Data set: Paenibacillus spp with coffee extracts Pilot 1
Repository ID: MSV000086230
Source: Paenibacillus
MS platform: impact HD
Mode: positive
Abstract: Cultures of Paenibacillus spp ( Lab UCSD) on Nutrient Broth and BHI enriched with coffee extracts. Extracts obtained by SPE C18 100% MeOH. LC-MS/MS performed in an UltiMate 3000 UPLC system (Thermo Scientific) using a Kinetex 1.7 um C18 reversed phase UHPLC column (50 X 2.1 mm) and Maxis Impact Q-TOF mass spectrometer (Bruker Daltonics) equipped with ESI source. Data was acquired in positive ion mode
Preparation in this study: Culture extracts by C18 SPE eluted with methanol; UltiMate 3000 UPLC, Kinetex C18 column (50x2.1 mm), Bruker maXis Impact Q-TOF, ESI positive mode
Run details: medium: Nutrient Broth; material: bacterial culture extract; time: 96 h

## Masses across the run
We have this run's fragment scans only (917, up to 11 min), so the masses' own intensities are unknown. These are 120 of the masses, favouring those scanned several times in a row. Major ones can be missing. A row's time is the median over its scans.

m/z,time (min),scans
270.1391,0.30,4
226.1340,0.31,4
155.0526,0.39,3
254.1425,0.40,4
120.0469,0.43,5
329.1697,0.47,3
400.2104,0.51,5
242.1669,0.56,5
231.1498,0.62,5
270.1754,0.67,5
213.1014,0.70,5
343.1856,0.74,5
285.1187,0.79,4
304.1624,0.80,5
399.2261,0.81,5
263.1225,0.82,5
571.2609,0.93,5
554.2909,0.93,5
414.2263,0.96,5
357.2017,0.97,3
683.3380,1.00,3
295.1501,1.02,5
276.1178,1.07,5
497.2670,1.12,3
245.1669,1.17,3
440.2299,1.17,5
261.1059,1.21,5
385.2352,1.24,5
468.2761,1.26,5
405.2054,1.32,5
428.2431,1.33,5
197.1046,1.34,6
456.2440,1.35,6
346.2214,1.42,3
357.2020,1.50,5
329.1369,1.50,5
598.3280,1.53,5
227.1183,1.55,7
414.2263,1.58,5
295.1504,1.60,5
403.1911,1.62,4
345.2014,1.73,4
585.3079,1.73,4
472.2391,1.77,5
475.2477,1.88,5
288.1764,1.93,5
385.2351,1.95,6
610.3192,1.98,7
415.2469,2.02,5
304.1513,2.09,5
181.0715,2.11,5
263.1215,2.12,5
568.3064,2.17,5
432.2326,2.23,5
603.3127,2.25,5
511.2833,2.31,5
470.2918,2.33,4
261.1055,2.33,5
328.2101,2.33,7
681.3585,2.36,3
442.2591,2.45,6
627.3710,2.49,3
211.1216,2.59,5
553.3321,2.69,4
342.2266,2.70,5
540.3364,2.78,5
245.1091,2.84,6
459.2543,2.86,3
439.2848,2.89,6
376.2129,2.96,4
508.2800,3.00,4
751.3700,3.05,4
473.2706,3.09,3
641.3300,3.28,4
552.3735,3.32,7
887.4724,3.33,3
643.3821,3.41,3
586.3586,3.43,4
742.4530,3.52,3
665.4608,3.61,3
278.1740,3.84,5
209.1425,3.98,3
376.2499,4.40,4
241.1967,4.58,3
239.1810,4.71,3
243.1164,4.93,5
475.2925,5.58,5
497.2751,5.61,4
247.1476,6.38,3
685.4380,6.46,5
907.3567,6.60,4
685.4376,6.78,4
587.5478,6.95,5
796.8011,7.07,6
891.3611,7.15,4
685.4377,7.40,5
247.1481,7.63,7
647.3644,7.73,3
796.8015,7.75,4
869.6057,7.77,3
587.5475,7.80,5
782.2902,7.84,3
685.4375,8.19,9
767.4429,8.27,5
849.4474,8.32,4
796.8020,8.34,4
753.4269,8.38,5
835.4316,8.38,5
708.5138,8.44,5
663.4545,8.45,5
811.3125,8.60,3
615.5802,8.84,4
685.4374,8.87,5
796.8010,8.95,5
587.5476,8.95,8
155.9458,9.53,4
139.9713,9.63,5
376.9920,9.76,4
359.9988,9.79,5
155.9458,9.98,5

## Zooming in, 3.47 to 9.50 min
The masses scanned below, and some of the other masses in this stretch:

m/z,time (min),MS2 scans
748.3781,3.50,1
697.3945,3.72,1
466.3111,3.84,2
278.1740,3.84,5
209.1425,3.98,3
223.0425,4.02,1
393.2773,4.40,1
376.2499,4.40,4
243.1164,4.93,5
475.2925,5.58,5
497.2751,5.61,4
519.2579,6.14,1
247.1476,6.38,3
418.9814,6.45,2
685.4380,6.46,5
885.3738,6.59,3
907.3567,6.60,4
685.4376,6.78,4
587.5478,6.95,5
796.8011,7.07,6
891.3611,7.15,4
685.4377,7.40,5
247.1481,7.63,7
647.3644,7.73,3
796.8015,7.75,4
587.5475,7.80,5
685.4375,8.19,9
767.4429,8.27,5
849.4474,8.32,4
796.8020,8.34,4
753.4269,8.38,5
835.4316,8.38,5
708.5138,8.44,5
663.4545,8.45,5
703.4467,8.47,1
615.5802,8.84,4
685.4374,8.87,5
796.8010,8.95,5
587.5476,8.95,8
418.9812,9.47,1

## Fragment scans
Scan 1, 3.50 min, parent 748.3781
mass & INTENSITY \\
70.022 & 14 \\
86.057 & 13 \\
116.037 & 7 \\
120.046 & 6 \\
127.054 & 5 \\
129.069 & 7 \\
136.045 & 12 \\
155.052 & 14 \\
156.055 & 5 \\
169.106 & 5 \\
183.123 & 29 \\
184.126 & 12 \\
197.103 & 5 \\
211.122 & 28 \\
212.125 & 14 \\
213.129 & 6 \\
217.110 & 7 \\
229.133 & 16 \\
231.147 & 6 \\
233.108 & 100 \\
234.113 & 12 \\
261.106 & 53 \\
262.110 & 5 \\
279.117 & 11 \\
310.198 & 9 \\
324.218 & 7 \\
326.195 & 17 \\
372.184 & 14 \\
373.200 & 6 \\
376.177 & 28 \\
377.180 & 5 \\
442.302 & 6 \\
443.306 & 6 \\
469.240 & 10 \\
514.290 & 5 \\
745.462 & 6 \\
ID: Fragments with one fitting formula: 127.054 C10H7+. No confident formula. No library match.

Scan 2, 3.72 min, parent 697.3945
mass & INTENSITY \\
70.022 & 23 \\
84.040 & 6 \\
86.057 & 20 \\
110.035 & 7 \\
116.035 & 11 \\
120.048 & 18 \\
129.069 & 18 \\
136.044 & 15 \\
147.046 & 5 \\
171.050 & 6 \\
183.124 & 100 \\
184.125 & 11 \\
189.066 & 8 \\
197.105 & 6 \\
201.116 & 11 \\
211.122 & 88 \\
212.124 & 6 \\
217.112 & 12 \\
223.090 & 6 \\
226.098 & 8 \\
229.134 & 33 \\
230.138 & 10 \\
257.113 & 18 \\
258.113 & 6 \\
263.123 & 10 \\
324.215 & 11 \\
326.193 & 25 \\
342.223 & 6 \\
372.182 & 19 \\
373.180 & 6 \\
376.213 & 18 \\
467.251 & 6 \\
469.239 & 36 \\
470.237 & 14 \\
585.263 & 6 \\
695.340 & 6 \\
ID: Fragments with one fitting formula: 116.035 C4H6NO3+. No confident formula. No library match.

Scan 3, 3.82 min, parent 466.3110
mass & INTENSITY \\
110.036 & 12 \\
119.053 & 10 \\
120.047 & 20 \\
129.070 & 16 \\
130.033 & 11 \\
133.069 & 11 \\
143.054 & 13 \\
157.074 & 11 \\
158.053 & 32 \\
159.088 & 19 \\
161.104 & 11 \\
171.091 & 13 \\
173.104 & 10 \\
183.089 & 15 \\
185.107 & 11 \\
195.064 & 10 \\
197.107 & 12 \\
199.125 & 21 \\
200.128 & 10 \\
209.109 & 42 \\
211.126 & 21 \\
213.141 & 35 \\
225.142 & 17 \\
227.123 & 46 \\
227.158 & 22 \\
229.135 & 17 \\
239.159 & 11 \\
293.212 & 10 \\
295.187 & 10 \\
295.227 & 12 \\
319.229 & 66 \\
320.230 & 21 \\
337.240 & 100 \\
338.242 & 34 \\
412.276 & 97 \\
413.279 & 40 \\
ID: Fragments with one fitting formula: 171.091 C11H11N2+. No confident formula. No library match.

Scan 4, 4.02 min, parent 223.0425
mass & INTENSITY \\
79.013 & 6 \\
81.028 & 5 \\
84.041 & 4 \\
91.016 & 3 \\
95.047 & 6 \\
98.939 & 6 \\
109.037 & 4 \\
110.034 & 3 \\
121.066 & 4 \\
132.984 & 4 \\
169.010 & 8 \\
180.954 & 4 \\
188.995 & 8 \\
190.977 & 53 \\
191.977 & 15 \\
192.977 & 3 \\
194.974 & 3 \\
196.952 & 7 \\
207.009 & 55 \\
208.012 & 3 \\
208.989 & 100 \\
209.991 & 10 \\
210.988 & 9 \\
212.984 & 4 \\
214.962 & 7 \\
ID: Likely inorganic or metal-containing ion. A better scan would help confirm this. Confidence 0.74.

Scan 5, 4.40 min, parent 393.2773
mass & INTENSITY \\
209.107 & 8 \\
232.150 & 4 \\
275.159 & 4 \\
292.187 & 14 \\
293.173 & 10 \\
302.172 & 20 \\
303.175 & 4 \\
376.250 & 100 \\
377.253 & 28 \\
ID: Neutral losses: NH3 to 376.250. Candidate ion formulas, none certain: C19H41N2O4S+ 0.41. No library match.

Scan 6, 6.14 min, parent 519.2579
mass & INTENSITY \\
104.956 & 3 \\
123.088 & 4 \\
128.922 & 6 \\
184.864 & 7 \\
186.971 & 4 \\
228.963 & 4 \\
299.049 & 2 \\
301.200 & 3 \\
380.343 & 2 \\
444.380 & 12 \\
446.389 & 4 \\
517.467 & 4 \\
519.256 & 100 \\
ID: Ion formula probably C27H34F3N4O3+. A better scan would help confirm this.

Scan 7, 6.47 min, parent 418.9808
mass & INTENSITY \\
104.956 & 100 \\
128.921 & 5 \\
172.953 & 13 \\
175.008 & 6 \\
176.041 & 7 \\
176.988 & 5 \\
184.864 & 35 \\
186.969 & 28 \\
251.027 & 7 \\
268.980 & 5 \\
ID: Likely inorganic or metal-containing ion. Confidence 0.80.

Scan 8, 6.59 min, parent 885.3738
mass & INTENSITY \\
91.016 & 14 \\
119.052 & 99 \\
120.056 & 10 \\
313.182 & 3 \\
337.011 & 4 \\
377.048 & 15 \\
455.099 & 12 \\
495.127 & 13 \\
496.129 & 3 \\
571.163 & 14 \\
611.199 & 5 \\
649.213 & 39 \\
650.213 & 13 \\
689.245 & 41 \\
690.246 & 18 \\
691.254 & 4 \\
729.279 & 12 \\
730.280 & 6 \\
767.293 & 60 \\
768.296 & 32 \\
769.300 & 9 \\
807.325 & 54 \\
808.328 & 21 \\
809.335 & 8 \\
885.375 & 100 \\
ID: Neutral losses: C6H6 to 807.325. Ion formula probably C42H61O20+. Another ion of the same compound would help confirm this.

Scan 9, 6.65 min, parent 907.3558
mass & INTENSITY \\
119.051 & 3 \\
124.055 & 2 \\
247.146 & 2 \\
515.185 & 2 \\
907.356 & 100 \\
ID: Ion formula probably C42H60NaO20+. A better scan would help confirm this.

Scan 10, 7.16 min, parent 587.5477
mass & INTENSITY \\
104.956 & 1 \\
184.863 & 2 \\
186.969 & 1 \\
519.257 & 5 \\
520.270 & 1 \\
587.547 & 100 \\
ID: Likely inorganic or metal-containing ion. A better scan would help confirm this. Confidence 0.78.

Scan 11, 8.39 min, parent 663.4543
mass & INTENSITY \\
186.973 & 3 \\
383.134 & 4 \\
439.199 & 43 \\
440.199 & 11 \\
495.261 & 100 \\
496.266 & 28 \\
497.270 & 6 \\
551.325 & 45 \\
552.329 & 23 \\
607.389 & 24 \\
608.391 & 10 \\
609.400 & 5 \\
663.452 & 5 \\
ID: Neutral losses: C4H8 to 607.389. Ion formula probably C42H64O4P+. This spectrum alone may not be enough to confirm it.

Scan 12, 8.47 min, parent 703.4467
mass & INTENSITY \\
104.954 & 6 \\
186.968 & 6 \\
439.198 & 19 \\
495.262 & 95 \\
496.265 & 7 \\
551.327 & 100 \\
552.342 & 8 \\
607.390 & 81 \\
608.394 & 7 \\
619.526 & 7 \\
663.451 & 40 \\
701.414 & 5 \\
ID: Ion formula probably C42H65NaO5P+. Confidence 0.87.

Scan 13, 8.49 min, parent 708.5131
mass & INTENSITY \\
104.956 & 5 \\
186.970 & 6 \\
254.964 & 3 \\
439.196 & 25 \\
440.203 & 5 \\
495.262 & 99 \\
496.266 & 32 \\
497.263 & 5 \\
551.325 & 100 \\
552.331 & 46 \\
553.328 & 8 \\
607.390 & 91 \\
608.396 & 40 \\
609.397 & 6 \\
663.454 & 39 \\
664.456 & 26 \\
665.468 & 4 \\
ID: Neutral losses: C2H7N to 663.454. Candidate ion formulas, none certain: C37H76NO7P2+ 0.09. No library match.

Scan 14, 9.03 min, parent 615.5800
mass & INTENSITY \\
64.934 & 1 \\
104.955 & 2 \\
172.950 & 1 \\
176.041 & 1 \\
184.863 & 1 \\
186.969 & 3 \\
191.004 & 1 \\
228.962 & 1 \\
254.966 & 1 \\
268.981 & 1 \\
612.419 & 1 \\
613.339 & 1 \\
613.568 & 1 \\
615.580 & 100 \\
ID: Likely inorganic or metal-containing ion. Confidence 0.80.

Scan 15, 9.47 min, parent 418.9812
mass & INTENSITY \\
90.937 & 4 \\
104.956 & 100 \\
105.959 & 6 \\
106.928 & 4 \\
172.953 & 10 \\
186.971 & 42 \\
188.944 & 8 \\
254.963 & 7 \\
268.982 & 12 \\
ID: Likely inorganic or metal-containing ion. Confidence 0.80.

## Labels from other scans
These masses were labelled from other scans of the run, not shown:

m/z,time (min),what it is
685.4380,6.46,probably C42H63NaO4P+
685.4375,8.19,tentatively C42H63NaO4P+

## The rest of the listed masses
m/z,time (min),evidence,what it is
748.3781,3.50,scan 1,unassigned
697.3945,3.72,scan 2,unassigned
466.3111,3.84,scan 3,unassigned
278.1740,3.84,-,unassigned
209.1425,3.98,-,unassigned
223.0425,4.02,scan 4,probably an inorganic or metal-containing ion
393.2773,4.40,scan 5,unassigned
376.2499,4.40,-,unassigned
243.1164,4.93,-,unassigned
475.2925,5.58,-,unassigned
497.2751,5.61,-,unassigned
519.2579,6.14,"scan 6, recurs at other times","tentatively C27H34F3N4O3+ (perhaps background, or a peak's tail)"
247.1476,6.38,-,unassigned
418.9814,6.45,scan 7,probably an inorganic or metal-containing ion
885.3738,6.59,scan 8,tentatively C42H61O20+
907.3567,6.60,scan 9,tentatively C42H60NaO20+
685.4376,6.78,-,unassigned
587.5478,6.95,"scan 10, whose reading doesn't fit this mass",unassigned
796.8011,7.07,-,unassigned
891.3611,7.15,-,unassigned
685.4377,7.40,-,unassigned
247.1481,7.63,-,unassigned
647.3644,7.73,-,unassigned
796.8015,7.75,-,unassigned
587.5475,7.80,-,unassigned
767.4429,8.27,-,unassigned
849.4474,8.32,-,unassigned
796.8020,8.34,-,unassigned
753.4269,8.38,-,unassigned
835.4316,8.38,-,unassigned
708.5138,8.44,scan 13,unassigned
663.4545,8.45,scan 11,tentatively C42H64O4P+
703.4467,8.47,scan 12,tentatively C42H65NaO5P+
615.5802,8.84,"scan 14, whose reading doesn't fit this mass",unassigned
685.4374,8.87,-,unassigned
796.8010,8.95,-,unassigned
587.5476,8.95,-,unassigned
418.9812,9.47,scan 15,probably an inorganic or metal-containing ion